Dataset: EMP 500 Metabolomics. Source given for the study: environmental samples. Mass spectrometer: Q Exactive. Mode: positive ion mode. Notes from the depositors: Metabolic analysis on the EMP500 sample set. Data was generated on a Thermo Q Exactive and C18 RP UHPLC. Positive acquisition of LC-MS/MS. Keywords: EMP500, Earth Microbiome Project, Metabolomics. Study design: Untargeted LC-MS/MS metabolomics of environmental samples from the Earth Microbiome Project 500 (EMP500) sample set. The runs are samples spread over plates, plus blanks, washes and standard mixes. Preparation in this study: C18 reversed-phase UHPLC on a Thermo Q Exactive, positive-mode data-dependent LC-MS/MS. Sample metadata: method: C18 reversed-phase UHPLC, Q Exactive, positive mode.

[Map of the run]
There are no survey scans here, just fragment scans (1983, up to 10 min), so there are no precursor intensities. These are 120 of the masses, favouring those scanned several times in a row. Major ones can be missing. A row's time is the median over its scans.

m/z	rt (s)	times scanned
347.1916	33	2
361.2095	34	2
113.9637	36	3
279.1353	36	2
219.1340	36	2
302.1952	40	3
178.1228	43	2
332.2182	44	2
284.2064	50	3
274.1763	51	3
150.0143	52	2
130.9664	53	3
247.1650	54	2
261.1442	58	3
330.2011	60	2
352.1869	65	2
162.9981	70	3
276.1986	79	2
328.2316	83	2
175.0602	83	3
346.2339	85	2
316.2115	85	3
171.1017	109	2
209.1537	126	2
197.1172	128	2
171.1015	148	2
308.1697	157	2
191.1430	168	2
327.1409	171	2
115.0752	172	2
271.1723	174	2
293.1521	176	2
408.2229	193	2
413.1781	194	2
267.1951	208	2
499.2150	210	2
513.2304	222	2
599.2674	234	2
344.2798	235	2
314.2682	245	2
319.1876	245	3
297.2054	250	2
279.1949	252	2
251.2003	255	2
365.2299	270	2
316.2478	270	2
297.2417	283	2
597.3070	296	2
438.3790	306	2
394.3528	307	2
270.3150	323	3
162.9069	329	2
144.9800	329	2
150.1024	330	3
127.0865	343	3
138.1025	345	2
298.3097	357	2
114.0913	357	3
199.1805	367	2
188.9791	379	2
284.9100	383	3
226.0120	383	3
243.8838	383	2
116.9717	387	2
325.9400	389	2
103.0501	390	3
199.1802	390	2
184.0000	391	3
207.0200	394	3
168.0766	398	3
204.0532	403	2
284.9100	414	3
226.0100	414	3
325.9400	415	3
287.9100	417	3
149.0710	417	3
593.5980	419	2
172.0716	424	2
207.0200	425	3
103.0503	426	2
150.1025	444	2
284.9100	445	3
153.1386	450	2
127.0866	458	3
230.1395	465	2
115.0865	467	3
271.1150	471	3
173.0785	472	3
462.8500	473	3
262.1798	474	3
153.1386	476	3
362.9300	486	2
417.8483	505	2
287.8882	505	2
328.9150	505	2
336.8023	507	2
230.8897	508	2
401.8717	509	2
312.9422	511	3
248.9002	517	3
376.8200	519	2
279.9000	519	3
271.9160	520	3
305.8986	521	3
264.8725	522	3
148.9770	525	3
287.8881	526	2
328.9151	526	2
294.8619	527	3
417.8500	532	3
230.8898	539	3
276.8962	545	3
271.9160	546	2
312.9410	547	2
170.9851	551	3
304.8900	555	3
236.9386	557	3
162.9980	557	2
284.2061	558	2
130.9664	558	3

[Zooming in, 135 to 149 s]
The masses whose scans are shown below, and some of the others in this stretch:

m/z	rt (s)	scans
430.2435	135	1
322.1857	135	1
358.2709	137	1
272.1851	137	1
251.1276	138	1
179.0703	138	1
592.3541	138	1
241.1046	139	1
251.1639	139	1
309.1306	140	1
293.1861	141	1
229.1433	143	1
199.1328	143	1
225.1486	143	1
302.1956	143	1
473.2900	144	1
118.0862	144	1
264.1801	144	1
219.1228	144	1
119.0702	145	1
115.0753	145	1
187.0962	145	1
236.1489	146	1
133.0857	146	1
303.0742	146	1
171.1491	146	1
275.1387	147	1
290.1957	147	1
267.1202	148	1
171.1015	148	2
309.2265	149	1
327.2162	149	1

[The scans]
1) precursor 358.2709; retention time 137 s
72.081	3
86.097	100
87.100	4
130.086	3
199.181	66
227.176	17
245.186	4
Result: C18H36N3O4+; most likely C18H35N3O4 as [M+H]+. No structure assigned.
Peak formulas, by exact mass: 245.186 C12H25N2O3+ | 227.176 C12H23N2O2+ | 199.181 C11H23N2O+ | 86.097 C5H12N+
Candidates for C18H35N3O4 [M+H]+, with the chance of each: Leu-leu-leu, CC(C)CC(N)C(=O)NC(CC(C)C)C(=O)NC(CC(C)C)C(=O)O, p=0.15 | Ile-Ile-Ile, CCC(C)C(N)C(=O)NC(C(=O)NC(C(=O)O)C(C)CC)C(C)CC, p=0.04 | other, p=0.81

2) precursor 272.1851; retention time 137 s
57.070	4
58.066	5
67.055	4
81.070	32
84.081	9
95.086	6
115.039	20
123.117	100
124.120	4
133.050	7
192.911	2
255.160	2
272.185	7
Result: Ion formula C14H26NO4+; adduct and structure open.
Peak formulas, by exact mass: 272.185 precursor | 133.050 C5H9O4+ | 123.117 C9H15+ | 115.039 C5H7O3+ | 95.086 C7H11+ | 84.081 C5H10N+ | 81.070 C6H9+ | 67.055 C5H7+ | 58.066 C3H8N+

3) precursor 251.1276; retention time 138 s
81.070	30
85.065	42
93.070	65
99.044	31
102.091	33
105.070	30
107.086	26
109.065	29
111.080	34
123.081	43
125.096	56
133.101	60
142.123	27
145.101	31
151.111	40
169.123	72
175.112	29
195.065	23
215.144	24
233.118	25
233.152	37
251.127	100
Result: Ion formula C14H19O4+; adduct and structure open.
Peak formulas, by exact mass: 251.127 precursor | 233.118 C14H17O3+ (H2O lost) | 195.065 C10H11O4+ (C4H8 lost) | 175.112 C12H15O+ (C2H4O3 lost) | 169.123 C10H17O2+ (C4H2O2 lost) | 151.111 C10H15O+ | 145.101 C11H13+ | 133.101 C10H13+ | 125.096 C8H13O+ | 123.081 C8H11O+ | 111.080 C7H11O+ | 109.065 C7H9O+ | 107.086 C8H11+ | 105.070 C8H9+ | 99.044 C5H7O2+ | 93.070 C7H9+ | 85.065 C5H9O+ | 81.070 C6H9+

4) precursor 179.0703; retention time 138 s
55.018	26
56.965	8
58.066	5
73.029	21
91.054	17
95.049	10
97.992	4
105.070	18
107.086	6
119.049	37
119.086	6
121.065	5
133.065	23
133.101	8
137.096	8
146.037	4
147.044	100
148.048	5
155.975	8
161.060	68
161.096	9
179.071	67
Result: [M+H]+, C10H10O3, c1c(C=CC=O)ccc(O)c1OC, Coniferyl aldehyde [level 2].
Peak formulas, by exact mass: 179.071 precursor | 161.060 C10H9O2+ (H2O lost) | 147.044 C9H7O2+ coumaroyl acylium | 133.065 C9H9O+ (CH2O2 lost) | 121.065 C8H9O+ (C2H2O2 lost) | 119.049 C8H7O+ (C2H4O2 lost) | 105.070 C8H9+ (C2H2O3 lost) | 95.049 C6H7O+ (C4H4O2 lost) | 91.054 C7H7+ benzyl/tropylium | 55.018 C3H3O+

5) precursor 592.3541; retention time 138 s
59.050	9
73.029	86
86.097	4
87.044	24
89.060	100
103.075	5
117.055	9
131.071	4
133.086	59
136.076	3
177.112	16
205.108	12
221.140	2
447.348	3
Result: C25H54NO14+; most likely C25H50O14 as [M+NH4]+. No structure assigned. Class: Carboxylic acids and derivatives.
Peak formulas, by exact mass: 205.108 C9H17O5+ | 177.112 C8H17O4+ | 133.086 C6H13O3+ | 117.055 C5H9O3+ | 103.075 C5H11O2+ | 89.060 C4H9O2+ | 87.044 C4H7O2+ | 73.029 C3H5O2+ | 59.050 C3H7O+
Candidates for C25H50O14 [M+NH4]+, with the chance of each: O=COCCOCCOCCOCCOCCOCCOCCOCCOCCOCCOCCOCCO (in silico), p=0.19 | COC(=O)COCCOCCOCCOCCOCCOCCOCCOCCOCCOCCOCCO, p=0.05 | O=C(O)CCOCCOCCOCCOCCOCCOCCOCCOCCOCCOCCOCCO, p=0.04 | other, p=0.72

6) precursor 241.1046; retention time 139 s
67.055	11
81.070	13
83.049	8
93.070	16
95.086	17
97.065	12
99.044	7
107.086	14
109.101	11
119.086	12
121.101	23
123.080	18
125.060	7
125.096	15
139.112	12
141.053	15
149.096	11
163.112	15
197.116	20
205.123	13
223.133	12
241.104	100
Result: Ion formula C10H18NaO5+; adduct and structure open. Another ion of the same compound would help confirm this.
Peak formulas, by exact mass: 241.104 precursor | 149.096 C10H13O+ | 141.053 C5H10NaO3+ | 139.112 C9H15O+ | 125.096 C8H13O+ | 125.060 C7H9O2+ | 123.080 C8H11O+ | 121.101 C9H13+ | 119.086 C9H11+ | 109.101 C8H13+ | 107.086 C8H11+ | 99.044 C5H7O2+ | 97.065 C6H9O+ | 95.086 C7H11+ | 93.070 C7H9+ | 83.049 C5H7O+ | 81.070 C6H9+ | 67.055 C5H7+

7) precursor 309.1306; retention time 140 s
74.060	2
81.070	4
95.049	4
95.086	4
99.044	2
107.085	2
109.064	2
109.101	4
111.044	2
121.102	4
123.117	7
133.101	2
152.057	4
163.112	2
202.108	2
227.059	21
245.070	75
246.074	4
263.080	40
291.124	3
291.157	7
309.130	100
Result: Best ion formula, uncertain: C14H22NaO6+. Another ion of the same compound would help confirm this.

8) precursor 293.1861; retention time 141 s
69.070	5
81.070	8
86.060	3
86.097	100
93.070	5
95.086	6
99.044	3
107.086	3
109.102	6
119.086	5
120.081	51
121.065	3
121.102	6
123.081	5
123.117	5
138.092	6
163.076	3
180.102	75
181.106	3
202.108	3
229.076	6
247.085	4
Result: [M+H]+ of C16H24N2O3; a weak lead is COC(=O)C(Cc1ccccc1)NC(=O)C(N)CC(C)C or something close to it. Class: Carboxylic acids and derivatives.
Peak formulas, by exact mass: 180.102 C10H14NO2+ | 138.092 C8H12NO+ | 123.117 C9H15+ | 123.081 C8H11O+ | 121.102 C9H13+ | 120.081 C8H10N+ | 119.086 C9H11+ | 109.102 C8H13+ | 95.086 C7H11+ | 93.070 C7H9+ | 86.097 C5H12N+ | 81.070 C6H9+ | 69.070 C5H9+

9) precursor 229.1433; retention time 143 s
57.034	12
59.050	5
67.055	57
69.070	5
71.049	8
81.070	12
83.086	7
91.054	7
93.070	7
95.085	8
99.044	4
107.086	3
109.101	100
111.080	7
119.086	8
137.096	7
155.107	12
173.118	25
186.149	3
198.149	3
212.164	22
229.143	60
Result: C12H21O4+; most likely C12H20O4 as [M+H]+. No structure assigned.
Peak formulas, by exact mass: 229.143 precursor | 173.118 C9H17O3+ (C3H4O lost) | 155.107 C9H15O2+ (C3H6O2 lost) | 137.096 C9H13O+ (C3H8O3 lost) | 119.086 C9H11+ | 111.080 C7H11O+ | 109.101 C8H13+ | 99.044 C5H7O2+ | 95.085 C7H11+ | 93.070 C7H9+ | 91.054 C7H7+ | 83.086 C6H11+ | 81.070 C6H9+ | 71.049 C4H7O+ | 69.070 C5H9+ | 67.055 C5H7+ | 59.050 C3H7O+ | 57.034 C3H5O+

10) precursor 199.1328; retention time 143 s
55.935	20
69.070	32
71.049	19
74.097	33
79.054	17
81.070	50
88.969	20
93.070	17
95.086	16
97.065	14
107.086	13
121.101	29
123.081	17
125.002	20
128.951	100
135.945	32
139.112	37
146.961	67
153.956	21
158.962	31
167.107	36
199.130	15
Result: Ion formula C11H19O3+; adduct and structure open. Some main peaks are unassigned, so the spectrum may be mixed.

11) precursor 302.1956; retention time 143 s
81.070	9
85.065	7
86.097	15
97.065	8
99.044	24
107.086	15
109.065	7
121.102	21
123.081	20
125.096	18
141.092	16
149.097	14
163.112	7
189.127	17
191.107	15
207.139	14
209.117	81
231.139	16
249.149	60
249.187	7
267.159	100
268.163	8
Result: C15H28NO5+; most likely C15H24O5 as [M+NH4]+. No structure assigned.
Peak formulas, by exact mass: 267.159 C15H23O4+ (H2O + NH3 lost) | 249.149 C15H21O3+ (2 H2O + NH3 lost) | 231.139 C15H19O2+ | 209.117 C12H17O3+ | 207.139 C13H19O2+ | 191.107 C12H15O2+ | 189.127 C13H17O+ | 163.112 C11H15O+ | 149.097 C10H13O+ | 141.092 C8H13O2+ | 125.096 C8H13O+ | 123.081 C8H11O+ | 121.102 C9H13+ | 109.065 C7H9O+ | 107.086 C8H11+ | 99.044 C5H7O2+ | 97.065 C6H9O+ | 85.065 C5H9O+ | 81.070 C6H9+

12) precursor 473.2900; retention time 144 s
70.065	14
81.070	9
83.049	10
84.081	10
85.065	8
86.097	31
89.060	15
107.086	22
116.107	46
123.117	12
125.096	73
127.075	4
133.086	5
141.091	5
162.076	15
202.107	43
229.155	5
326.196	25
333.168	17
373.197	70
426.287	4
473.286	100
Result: Small ions: 141.091 C8H13O2+, 123.117 C9H15+, 107.086 C8H11+, 89.060 C4H9O2+, 86.097 C5H12N+, 85.065 C5H9O+, 84.081 C5H10N+, 83.049 C5H7O+, 81.070 C6H9+, 70.065 C4H8N+.

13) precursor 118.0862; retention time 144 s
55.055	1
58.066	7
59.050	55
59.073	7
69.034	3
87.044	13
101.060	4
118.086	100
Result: Ion formula C5H12NO2+; adduct and structure open.
Peak formulas, by exact mass: 118.086 precursor | 101.060 C5H9O2+ (NH3 lost) | 87.044 C4H7O2+ (CH5N lost) | 69.034 C4H5O+ | 59.050 C3H7O+ (C2H5NO lost) | 58.066 C3H8N+ (C2H4O2 lost)

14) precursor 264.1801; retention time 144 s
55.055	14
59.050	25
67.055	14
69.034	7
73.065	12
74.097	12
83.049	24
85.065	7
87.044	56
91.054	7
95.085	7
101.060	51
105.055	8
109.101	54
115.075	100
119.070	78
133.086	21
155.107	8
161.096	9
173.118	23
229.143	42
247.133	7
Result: C12H26NO5+; most likely C12H22O5 as [M+NH4]+. No structure assigned.
Peak formulas, by exact mass: 229.143 C12H21O4+ (H2O + NH3 lost) | 173.118 C9H17O3+ (C3H9NO2 lost) | 161.096 C11H13O+ | 155.107 C9H15O2+ | 133.086 C6H13O3+ | 119.070 C5H11O3+ | 115.075 C6H11O2+ | 109.101 C8H13+ | 105.055 C4H9O3+ | 101.060 C5H9O2+ | 95.085 C7H11+ | 91.054 C7H7+ | 87.044 C4H7O2+ | 85.065 C5H9O+ | 83.049 C5H7O+ | 73.065 C4H9O+ | 69.034 C4H5O+ | 67.055 C5H7+ | 59.050 C3H7O+ | 55.055 C4H7+

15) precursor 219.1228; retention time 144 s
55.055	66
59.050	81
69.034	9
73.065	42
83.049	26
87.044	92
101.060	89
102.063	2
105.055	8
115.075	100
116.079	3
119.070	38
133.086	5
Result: C10H19O5+; most likely C10H18O5 as [M+H]+. No structure assigned.
Peak formulas, by exact mass: 133.086 C6H13O3+ (C4H6O2 lost) | 119.070 C5H11O3+ | 115.075 C6H11O2+ | 105.055 C4H9O3+ | 101.060 C5H9O2+ | 87.044 C4H7O2+ | 83.049 C5H7O+ | 73.065 C4H9O+ | 69.034 C4H5O+ | 59.050 C3H7O+ | 55.055 C4H7+
Candidates for C10H18O5 [M+H]+, with the chance of each: 3-(3-hydroxypentanoyloxy)pentanoic acid, CCC(O)CC(=O)OC(CC)CC(=O)O, p=0.04 | methyl 3-(3-hydroxybutanoyloxy)pentanoate, CCC(CC(=O)OC)OC(=O)CC(C)O, p=0.04 | 3-(3-hydroxyhexanoyloxy)butanoic acid, CCCC(O)CC(=O)OC(C)CC(=O)O, p=0.04 | other, p=0.88

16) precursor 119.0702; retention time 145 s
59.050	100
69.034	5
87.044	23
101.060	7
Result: Ion formula C5H11O3+; adduct and structure open.
Peak formulas, by exact mass: 101.060 C5H9O2+ (H2O lost) | 87.044 C4H7O2+ (CH4O lost) | 69.034 C4H5O+ | 59.050 C3H7O+ (C2H4O2 lost)

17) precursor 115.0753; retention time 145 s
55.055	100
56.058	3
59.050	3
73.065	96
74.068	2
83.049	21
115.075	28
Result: Ion formula C6H11O2+; adduct and structure open.
Peak formulas, by exact mass: 115.075 precursor | 83.049 C5H7O+ (CH4O lost) | 73.065 C4H9O+ (C2H2O lost) | 55.055 C4H7+ (C2H4O2 lost)

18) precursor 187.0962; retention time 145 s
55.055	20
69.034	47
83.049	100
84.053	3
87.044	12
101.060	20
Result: Ion formula C9H15O4+; adduct and structure open.
Peak formulas, by exact mass: 101.060 C5H9O2+ (C4H6O2 lost) | 87.044 C4H7O2+ | 83.049 C5H7O+ | 69.034 C4H5O+ | 55.055 C4H7+

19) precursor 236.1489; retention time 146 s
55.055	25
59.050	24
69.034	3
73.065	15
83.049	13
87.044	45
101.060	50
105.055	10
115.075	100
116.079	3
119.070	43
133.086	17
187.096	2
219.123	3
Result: Elutes with scan 15, and the two masses fit one molecule, C10H18O5, as [M+H]+ there and [M+NH4]+ here. So this ion is probably C10H22NO5+.
Peak formulas, by exact mass: 133.086 C6H13O3+ | 119.070 C5H11O3+ | 115.075 C6H11O2+ | 105.055 C4H9O3+ | 101.060 C5H9O2+ | 87.044 C4H7O2+ | 83.049 C5H7O+ | 73.065 C4H9O+ | 59.050 C3H7O+ | 55.055 C4H7+
Candidates for C10H18O5 [M+NH4]+, with the chance of each: methyl 3-(3-hydroxybutanoyloxy)pentanoate, CCC(CC(=O)OC)OC(=O)CC(C)O, p=0.09 | 3-(3-hydroxypentanoyloxy)pentanoic acid, CCC(O)CC(=O)OC(CC)CC(=O)O, p=0.08 | 3-(3-hydroxyhexanoyloxy)butanoic acid, CCCC(O)CC(=O)OC(C)CC(=O)O, p=0.03 | other, p=0.80

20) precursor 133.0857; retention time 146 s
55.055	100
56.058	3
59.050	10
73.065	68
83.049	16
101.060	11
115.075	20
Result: Ion formula C6H13O3+; adduct and structure open.
Peak formulas, by exact mass: 115.075 C6H11O2+ (H2O lost) | 101.060 C5H9O2+ (CH4O lost) | 83.049 C5H7O+ | 73.065 C4H9O+ (C2H4O2 lost) | 59.050 C3H7O+ (C3H6O2 lost) | 55.055 C4H7+ (C2H6O3 lost)

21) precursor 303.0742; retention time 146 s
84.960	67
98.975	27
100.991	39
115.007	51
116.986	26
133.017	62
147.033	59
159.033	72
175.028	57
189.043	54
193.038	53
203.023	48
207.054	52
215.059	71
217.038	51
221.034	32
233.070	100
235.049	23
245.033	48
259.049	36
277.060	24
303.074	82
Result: Formula candidates: C9H21O7P2+ 0.11.

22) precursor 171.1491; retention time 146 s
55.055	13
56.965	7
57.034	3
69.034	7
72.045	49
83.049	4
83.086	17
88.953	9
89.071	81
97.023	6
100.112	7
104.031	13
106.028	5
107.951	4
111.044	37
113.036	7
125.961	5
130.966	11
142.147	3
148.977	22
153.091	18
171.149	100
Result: [M+H]+ of C9H18N2O; best candidate, uncertain: 3-Cyclohexyl-1,1-dimethylurea, CN(C)C(=O)NC1CCCCC1.
Peak formulas, by exact mass: 171.149 precursor | 100.112 C6H14N+ (C3H5NO lost) | 89.071 C3H9N2O+ (C6H10 lost) | 83.086 C6H11+ (C3H8N2O lost) | 83.049 C5H7O+ (C4H12N2 lost) | 72.045 C3H6NO+ (C6H13N lost) | 69.034 C4H5O+ | 57.034 C3H5O+ | 55.055 C4H7+
Candidates for C9H18N2O [M+H]+, with the chance of each: 3-Cyclohexyl-1,1-dimethylurea, CN(C)C(=O)NC1CCCCC1, p=0.57 | N,N,4,4,6-pentamethyl-5,6-dihydro-1,3-oxazin-2-amine, CC1CC(C)(C)N=C(N(C)C)O1, p=0.03 | other, p=0.40

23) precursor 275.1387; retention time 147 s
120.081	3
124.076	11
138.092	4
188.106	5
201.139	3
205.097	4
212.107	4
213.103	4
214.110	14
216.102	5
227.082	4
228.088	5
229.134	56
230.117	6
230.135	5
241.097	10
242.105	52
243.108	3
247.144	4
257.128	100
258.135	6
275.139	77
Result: C15H19N2O3+; most likely C15H18N2O3 as [M+H]+. No structure assigned.
Peak formulas, by exact mass: 275.139 precursor | 257.128 C15H17N2O2+ (H2O lost) | 247.144 C14H19N2O2+ (CO lost) | 242.105 C14H14N2O2+• | 241.097 C14H13N2O2+ | 230.117 C14H16NO2+ (CH3NO lost) | 229.134 C14H17N2O+ (CH2O2 lost) | 216.102 C13H14NO2+ (C2H5NO lost) | 214.110 C13H14N2O+• | 188.106 C12H14NO+ (C3H5NO2 lost) | 124.076 C7H10NO+

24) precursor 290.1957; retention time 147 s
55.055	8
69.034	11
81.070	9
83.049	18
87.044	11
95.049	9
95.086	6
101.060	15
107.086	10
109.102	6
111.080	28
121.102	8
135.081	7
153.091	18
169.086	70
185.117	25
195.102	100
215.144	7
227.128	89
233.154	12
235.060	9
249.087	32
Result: C14H28NO5+; most likely C14H24O5 as [M+NH4]+. No structure assigned.
Peak formulas, by exact mass: 227.128 C12H19O4+ | 195.102 C11H15O3+ | 185.117 C10H17O3+ | 153.091 C9H13O2+ | 135.081 C9H11O+ | 121.102 C9H13+ | 111.080 C7H11O+ | 109.102 C8H13+ | 107.086 C8H11+ | 101.060 C5H9O2+ | 95.086 C7H11+ | 95.049 C6H7O+ | 87.044 C4H7O2+ | 83.049 C5H7O+ | 81.070 C6H9+ | 69.034 C4H5O+ | 55.055 C4H7+

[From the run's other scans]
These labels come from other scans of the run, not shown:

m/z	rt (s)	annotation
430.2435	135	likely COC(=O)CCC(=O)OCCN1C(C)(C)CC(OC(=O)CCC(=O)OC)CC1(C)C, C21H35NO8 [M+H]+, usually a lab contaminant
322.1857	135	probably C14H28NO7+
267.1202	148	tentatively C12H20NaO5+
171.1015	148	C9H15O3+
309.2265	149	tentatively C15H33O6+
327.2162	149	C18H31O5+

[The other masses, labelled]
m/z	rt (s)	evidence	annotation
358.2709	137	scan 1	probably C18H35N3O4 [M+H]+
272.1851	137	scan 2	C14H26NO4+
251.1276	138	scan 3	C14H19O4+
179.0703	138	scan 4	putatively Coniferyl aldehyde, C10H10O3 [M+H]+
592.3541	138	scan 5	probably C25H50O14 [M+NH4]+
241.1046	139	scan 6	probably C10H18NaO5+
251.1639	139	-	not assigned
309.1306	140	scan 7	tentatively C14H22NaO6+
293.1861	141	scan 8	tentatively COC(=O)C(Cc1ccccc1)NC(=O)C(N)CC(C)C or an isomer, C16H24N2O3 [M+H]+
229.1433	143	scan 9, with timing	probably [M+H-H2O]+ of the molecule that gives 264.1801 (C12H22O5)
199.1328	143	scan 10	probably C11H19O3+ (the spectrum may be mixed)
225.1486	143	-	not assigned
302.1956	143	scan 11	probably C15H24O5 [M+NH4]+
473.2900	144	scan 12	not assigned
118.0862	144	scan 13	C5H12NO2+
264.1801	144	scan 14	probably C12H22O5 [M+NH4]+
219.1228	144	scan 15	probably C10H18O5 [M+H]+
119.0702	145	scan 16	C5H11O3+
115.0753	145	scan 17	C6H11O2+
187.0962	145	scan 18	C9H15O4+
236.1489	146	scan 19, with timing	probably [M+NH4]+ of the molecule that gives 219.1228 (C10H18O5)
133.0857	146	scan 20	C6H13O3+
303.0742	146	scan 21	not assigned
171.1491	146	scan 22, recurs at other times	tentatively 3-Cyclohexyl-1,1-dimethylurea, C9H18N2O [M+H]+ (perhaps background, or a peak's tail)
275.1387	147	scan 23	probably C15H18N2O3 [M+H]+
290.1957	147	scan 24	probably C14H24O5 [M+NH4]+

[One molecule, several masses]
- At 144 s, 2 masses probably come from one molecule, C12H22O5: 264.1801 [M+NH4]+ and 229.1433 [M+H-H2O]+.
- At 144 s, 2 masses probably come from one molecule, C10H18O5: 219.1228 [M+H]+ and 236.1489 [M+NH4]+.